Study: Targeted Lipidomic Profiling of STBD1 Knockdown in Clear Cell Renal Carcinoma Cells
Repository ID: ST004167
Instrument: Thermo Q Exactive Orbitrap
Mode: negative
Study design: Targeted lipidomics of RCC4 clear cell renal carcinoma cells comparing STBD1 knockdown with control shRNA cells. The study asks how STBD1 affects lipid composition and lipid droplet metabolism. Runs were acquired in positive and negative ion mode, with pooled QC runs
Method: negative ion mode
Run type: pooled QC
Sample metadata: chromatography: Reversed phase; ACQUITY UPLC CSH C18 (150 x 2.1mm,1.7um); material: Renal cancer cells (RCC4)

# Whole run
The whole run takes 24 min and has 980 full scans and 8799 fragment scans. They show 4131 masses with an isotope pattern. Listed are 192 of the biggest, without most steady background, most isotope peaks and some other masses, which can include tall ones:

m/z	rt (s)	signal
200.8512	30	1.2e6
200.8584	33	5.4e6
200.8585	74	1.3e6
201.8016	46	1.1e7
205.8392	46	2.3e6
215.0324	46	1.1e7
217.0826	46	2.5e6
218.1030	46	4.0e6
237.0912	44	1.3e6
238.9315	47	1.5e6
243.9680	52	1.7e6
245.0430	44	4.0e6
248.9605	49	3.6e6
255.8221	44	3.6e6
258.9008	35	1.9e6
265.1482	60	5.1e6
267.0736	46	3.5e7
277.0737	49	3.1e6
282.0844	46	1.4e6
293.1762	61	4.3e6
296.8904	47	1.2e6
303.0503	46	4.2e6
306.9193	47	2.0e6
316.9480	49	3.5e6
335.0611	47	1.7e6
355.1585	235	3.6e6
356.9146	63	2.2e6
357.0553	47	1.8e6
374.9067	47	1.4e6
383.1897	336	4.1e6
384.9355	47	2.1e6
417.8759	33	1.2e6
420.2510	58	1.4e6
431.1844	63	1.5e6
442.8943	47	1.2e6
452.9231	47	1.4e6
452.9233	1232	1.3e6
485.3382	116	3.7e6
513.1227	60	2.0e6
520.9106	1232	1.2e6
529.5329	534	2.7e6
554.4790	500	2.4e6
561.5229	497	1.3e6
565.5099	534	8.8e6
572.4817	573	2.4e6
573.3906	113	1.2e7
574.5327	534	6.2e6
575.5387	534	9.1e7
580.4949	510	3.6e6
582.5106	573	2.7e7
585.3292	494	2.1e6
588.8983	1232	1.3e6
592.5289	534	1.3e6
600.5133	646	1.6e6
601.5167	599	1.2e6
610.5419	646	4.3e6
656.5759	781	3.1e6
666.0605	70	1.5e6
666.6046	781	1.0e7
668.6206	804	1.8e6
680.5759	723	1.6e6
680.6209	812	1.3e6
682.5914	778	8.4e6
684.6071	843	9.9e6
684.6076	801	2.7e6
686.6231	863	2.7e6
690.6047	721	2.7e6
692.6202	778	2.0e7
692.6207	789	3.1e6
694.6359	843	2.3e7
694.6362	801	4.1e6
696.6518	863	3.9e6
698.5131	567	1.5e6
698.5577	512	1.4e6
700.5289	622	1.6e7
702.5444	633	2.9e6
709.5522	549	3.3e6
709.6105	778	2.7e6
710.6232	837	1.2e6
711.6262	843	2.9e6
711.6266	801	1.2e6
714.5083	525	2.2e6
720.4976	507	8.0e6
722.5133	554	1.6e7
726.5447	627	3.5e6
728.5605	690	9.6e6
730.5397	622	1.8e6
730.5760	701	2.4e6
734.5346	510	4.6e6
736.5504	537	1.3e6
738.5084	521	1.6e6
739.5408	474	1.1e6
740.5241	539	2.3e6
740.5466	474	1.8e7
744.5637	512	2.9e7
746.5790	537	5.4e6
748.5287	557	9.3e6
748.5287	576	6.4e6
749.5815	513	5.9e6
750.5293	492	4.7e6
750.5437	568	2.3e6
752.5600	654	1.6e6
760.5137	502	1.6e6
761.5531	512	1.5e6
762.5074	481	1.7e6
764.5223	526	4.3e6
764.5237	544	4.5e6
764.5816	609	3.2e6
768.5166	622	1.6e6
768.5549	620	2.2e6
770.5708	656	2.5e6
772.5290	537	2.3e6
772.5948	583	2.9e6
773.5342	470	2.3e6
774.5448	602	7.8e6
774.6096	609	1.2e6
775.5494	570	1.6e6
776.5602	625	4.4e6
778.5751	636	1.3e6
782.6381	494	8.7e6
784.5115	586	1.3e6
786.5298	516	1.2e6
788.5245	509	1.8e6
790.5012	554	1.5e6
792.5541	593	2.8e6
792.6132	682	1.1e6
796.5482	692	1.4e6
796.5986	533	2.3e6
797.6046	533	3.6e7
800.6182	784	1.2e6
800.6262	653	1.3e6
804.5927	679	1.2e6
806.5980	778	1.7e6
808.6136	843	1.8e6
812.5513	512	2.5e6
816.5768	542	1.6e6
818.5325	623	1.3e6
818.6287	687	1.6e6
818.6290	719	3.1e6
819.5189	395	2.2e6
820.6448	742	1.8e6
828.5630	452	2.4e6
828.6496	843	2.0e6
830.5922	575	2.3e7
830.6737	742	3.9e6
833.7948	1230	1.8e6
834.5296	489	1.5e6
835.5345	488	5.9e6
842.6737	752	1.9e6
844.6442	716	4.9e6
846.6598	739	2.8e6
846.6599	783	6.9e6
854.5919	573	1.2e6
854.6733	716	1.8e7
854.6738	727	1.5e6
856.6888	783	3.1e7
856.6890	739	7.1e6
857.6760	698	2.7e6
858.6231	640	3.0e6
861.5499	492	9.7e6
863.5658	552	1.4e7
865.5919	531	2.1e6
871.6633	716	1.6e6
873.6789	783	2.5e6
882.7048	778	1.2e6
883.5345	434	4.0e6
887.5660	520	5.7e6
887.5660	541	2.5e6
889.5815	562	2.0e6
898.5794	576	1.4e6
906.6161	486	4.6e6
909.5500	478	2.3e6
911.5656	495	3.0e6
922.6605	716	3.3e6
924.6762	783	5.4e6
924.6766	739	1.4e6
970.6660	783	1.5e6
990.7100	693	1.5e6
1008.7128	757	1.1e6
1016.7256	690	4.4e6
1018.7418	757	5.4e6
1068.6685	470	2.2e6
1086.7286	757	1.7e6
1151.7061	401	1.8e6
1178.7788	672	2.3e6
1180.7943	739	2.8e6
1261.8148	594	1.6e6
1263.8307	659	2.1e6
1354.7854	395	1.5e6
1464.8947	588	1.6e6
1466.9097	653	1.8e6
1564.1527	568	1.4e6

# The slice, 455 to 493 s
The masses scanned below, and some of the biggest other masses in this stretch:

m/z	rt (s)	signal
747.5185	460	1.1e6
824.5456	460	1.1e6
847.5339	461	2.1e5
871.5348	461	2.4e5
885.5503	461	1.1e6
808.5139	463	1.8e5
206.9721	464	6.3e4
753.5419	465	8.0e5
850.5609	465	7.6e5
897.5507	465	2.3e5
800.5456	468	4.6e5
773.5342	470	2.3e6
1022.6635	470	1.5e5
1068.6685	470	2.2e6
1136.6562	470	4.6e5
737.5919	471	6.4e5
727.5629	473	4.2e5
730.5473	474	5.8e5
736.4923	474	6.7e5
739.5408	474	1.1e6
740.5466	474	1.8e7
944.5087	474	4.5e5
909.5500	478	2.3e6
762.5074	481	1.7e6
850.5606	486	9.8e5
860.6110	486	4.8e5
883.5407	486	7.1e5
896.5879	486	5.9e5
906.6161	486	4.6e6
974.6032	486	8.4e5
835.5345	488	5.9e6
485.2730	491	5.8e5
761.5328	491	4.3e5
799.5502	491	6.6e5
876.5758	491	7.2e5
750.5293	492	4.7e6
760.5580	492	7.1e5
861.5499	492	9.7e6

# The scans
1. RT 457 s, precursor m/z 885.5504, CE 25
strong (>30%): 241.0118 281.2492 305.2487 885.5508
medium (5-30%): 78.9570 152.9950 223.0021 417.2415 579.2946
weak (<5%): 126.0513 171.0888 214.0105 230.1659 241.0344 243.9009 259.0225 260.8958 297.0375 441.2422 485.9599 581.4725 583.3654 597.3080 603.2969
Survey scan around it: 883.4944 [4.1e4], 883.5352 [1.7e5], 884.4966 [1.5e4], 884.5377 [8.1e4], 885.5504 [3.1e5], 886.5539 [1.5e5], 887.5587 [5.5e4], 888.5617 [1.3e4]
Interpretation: phosphatidylinositol; PI 18:1_20:3; C47H83O13P; [M-H]-.
Assigned peaks: 152.9950 C3H6O5P-; 223.0021 C6H8O7P-; 241.0118 C6H10O8P-; 241.0344 C10H9O7-; 259.0225 C6H12O9P-; 281.2492 C18H33O2-; 297.0375 C9H14O9P-; 305.2487 C20H33O2-; 417.2415 C21H38O6P-; 579.2946 C27H48O11P-; 885.5508 precursor

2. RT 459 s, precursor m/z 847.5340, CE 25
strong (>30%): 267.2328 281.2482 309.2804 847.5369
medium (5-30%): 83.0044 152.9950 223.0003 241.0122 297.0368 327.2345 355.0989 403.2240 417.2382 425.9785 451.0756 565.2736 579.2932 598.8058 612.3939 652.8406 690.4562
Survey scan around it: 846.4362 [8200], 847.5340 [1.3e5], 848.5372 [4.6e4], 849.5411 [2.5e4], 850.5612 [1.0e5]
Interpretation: [M-H]- of PI 17:1_18:1, C44H81O13P (rule-based lipid annotation). Chain lengths come from the fragments; sn-positions and double-bond positions are open.
Assigned peaks: 152.9950 C3H6O5P-; 223.0003 C6H8O7P-; 241.0122 C6H10O8P-; 267.2328 C17H31O2-; 281.2482 C18H33O2-; 309.2804 C20H37O2-; 579.2932 C27H48O11P-; 847.5369 precursor

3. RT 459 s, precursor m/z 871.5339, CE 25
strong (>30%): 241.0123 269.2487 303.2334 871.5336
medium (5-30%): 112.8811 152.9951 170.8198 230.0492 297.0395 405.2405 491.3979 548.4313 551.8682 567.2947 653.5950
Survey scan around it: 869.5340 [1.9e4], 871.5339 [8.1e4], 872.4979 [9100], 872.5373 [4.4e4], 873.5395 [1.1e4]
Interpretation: Level 3: PI 17:0_20:4 | C46H81O13P | [M-H]-.
Assigned peaks: 152.9951 C3H6O5P-; 241.0123 C6H10O8P-; 269.2487 C17H33O2-; 297.0395 C16H9O6-; 303.2334 C20H31O2-; 405.2405 C20H38O6P-; 567.2947 C26H48O11P-; 871.5336 precursor

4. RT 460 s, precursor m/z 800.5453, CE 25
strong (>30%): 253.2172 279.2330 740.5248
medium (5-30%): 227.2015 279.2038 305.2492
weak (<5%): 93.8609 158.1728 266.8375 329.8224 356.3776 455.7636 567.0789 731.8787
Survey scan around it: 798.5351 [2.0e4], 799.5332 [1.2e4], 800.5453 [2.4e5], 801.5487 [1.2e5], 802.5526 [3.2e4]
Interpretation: Fragments are those of a phosphatidylcholine. Mass fits PC 16:1_18:2, C42H78NO8P, as [M+HCOO]-. Chain lengths come from the fragments; sn-positions and double-bond positions are open.
Assigned peaks: 227.2015 C14H27O2-; 253.2172 C16H29O2-; 279.2330 C18H31O2-; 305.2492 C20H33O2-; 740.5248 C41H75NO8P-

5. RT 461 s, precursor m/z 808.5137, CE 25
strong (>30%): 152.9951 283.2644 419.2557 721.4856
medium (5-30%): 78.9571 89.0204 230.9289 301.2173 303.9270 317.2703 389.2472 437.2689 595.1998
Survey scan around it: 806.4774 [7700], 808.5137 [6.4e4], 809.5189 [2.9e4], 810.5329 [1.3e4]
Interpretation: Ion C44H75NO10P-, likely [M-H]- of C44H76NO10P; structure open. Confidence 0.98. Likely class: Glycerophospholipids.
Assigned peaks: 152.9951 C3H6O5P-; 283.2644 C18H35O2-; 301.2173 C20H29O2-; 317.2703 C18H37O4-; 419.2557 C21H40O6P-; 437.2689 C28H37O4-

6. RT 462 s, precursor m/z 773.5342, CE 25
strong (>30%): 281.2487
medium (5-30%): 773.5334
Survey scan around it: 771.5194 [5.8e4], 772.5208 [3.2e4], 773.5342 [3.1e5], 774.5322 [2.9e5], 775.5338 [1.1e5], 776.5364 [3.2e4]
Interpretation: Ion C42H78O10P-, likely [M-H]- of C42H79O10P; structure open. Confidence 0.99. Likely class: Glycerophospholipids.
Assigned peaks: 281.2487 C18H33O2-; 773.5334 precursor

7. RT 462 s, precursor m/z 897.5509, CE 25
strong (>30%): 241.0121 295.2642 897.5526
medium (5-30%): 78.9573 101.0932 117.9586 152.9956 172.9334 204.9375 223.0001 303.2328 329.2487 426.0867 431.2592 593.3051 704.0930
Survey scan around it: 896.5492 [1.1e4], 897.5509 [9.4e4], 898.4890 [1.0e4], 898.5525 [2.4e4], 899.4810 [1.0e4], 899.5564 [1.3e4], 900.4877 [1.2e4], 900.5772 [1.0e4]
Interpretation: Level 3: PI 19:1_20:4 | C48H83O13P | [M-H]-.
Assigned peaks: 152.9956 C3H6O5P-; 241.0121 C6H10O8P-; 295.2642 C19H35O2-; 303.2328 C20H31O2-; 329.2487 C22H33O2-; 426.0867 C22H19O7P-•; 431.2592 C29H35O3-; 897.5526 precursor

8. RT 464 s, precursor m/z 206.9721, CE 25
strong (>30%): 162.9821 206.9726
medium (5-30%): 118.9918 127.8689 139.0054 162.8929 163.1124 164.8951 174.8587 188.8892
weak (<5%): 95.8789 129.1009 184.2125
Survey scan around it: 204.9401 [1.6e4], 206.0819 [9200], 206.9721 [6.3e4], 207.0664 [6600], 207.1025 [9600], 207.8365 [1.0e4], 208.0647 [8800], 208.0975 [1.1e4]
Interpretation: Likely inorganic or metal-containing ion. Confidence 0.80.

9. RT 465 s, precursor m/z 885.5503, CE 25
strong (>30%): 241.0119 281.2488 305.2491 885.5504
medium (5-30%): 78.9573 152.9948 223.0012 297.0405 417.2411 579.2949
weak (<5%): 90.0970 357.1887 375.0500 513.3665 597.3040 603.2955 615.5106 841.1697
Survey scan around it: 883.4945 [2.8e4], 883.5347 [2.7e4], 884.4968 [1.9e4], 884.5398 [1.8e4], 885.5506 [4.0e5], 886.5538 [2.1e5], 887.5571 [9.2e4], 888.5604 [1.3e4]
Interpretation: Level 3: PI 18:1_20:3 | C47H83O13P | [M-H]-.
Assigned peaks: 152.9948 C3H6O5P-; 223.0012 C6H8O7P-; 241.0119 C6H10O8P-; 281.2488 C18H33O2-; 297.0405 C16H9O6-; 305.2491 C20H33O2-; 417.2411 C21H38O6P-; 579.2949 C27H48O11P-; 597.3040 C27H50O12P-; 603.2955 C29H48O11P-; 615.5106 C36H72O5P-; 885.5504 precursor

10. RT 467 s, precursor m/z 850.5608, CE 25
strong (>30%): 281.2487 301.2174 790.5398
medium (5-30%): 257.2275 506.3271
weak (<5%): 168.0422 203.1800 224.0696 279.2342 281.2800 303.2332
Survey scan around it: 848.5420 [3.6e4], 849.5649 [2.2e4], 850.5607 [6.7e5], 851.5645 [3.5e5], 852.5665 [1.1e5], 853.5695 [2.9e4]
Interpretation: Fragments are those of a phosphatidylcholine. Mass fits PC 18:1_20:5, C46H80NO8P, as [M+HCOO]-.
Assigned peaks: 203.1800 C15H23-; 257.2275 C19H29-; 281.2487 C18H33O2-; 301.2174 C20H29O2-; 790.5398 C45H77NO8P-

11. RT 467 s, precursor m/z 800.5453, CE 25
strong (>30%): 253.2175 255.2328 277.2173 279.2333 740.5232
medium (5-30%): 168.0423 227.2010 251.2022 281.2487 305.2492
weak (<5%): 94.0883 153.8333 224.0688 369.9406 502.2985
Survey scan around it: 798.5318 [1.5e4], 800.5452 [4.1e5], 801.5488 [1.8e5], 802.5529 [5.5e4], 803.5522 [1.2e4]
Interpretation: Fragments are those of a phosphatidylcholine. Mass fits PC 34:3, C42H78NO8P, as [M+HCOO]-.
Assigned peaks: 168.0423 C4H11NO4P-; 224.0688 C7H15NO5P-; 227.2010 C14H27O2-; 251.2022 C16H27O2-; 253.2175 C16H29O2-; 255.2328 C16H31O2-; 277.2173 C18H29O2-; 279.2333 C18H31O2-; 281.2487 C18H33O2-; 305.2492 C20H33O2-; 740.5232 C41H75NO8P-

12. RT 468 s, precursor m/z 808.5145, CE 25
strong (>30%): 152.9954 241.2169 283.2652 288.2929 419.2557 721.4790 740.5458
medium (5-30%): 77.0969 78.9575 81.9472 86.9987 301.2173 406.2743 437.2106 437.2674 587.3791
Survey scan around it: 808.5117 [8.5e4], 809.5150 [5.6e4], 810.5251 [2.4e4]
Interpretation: [M-H]- of PS 18:0_20:5, C44H76NO10P (rule-based lipid annotation).
Assigned peaks: 152.9954 C3H6O5P-; 241.2169 C15H29O2-; 301.2173 C20H29O2-; 406.2743 C27H36NO2-; 419.2557 C21H40O6P-; 437.2106 C23H34O6P-; 437.2674 C21H42O7P-; 721.4790 C41H70O8P-

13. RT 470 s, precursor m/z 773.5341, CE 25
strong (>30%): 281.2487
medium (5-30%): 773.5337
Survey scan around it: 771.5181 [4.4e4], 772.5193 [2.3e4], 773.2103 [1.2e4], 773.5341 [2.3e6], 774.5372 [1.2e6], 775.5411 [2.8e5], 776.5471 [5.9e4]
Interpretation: Ion C42H78O10P-, likely [M-H]- of C42H79O10P; structure open. Confidence 0.99. Likely class: Glycerophospholipids.
Assigned peaks: 281.2487 C18H33O2-; 773.5337 precursor

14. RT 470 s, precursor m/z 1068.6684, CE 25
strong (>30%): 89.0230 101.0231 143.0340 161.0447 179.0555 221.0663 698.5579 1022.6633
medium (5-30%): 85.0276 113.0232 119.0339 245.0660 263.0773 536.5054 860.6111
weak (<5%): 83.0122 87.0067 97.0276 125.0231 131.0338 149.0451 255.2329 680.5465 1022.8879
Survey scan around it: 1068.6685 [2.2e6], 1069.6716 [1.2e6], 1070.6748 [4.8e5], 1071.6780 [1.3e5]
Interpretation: Ion formula C53H98NO20-; adduct and structure open. Confidence 0.97. Likely class: Sphingolipids.
Assigned peaks: 143.0340 C6H7O4-; 161.0447 C6H9O5-; 179.0555 C6H11O6-; 221.0663 C8H13O7-; 245.0660 C10H13O7-; 263.0773 C10H15O8-; 698.5579 C40H76NO8-; 860.6111 C46H86NO13-; 1022.6633 C52H96NO18-

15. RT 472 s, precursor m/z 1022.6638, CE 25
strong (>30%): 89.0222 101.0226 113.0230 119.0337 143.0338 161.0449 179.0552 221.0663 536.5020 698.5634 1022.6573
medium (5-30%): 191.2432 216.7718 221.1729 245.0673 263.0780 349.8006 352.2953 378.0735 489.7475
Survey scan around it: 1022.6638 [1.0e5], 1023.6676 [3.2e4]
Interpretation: Comes out with scan 14, and the two masses fit one molecule, C52H97NO18, as [M+HCOO]- there and [M-H]- here. [M-H]- of C52H97NO18; a weak lead is iGb3Cer d18:1/16:0, CCCCCCCCCCCCCC=CC(O)C(COC1OC(CO)C(OC2OC(CO)C(O)C(OC3OC(CO)C(O)C(O)C3O)C2O)C(O)C1O)NC(=O)CCCCCCCCCCCCCCC or something close to it.

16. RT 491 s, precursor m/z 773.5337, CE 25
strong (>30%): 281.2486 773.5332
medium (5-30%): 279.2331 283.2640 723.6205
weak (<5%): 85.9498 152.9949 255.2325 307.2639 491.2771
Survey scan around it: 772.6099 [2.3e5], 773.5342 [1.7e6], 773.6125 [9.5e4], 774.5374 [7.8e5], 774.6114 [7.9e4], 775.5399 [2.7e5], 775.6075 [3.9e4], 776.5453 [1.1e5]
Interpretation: [M-H]- of PG 18:1_18:1, C42H79O10P (rule-based lipid annotation).
Assigned peaks: 152.9949 C3H6O5P-; 279.2331 C18H31O2-; 281.2486 C18H33O2-; 283.2640 C18H35O2-; 773.5332 precursor

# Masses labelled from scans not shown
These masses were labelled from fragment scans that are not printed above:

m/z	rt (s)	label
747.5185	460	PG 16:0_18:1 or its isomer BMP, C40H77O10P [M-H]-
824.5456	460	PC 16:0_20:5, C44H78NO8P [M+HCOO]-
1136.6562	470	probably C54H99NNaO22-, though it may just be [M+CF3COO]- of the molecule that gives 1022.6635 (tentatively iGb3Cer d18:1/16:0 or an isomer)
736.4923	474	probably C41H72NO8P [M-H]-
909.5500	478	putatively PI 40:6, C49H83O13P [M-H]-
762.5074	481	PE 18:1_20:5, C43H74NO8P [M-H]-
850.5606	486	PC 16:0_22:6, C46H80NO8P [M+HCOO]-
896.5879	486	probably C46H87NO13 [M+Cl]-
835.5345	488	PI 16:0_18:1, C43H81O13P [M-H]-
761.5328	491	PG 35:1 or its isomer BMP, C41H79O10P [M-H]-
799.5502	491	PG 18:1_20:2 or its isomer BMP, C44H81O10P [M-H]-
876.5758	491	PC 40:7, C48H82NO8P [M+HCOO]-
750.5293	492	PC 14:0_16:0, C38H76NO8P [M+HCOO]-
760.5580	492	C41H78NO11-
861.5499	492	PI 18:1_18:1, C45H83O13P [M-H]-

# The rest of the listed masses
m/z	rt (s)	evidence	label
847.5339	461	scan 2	PI 17:1_18:1, C44H81O13P [M-H]-
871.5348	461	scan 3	PI 17:0_20:4, C46H81O13P [M-H]-
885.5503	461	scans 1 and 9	PI 18:1_20:3, C47H83O13P [M-H]-
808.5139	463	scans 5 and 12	PS 18:0_20:5, C44H76NO10P [M-H]-
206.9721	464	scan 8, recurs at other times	probably an inorganic or metal-containing ion (perhaps background, or a peak's tail)
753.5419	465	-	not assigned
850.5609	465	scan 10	PC 18:1_20:5, C46H80NO8P [M+HCOO]-
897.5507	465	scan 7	PI 19:1_20:4, C48H83O13P [M-H]-
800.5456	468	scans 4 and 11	PC 16:1_18:2, C42H78NO8P [M+HCOO]-
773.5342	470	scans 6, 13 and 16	PG 18:1_18:1 or its isomer BMP, C42H79O10P [M-H]-
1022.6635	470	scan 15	tentatively iGb3Cer d18:1/16:0 or an isomer, C52H97NO18 [M-H]-
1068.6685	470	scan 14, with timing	probably [M+HCOO]- of the molecule that gives 1022.6635 (tentatively iGb3Cer d18:1/16:0 or an isomer)
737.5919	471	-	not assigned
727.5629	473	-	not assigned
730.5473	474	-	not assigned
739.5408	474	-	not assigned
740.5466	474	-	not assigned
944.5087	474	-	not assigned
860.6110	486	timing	probably [M-H]- of the molecule that gives 896.5879 (C46H87NO13)
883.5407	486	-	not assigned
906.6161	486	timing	probably [M+HCOO]- of the molecule that gives 896.5879 (C46H87NO13)
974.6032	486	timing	probably [M+CF3COO]- of the molecule that gives 896.5879 (C46H87NO13)
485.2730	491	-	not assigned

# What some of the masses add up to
- At 470 s, 2 masses probably come from one molecule, tentatively iGb3Cer d18:1/16:0 or an isomer (C52H97NO18): 1022.6635 [M-H]- and 1068.6685 [M+HCOO]-.
- At 486 s, 4 masses probably come from one molecule, C46H87NO13: 896.5879 [M+Cl]-, 860.6110 [M-H]-, 906.6161 [M+HCOO]- and 974.6032 [M+CF3COO]-.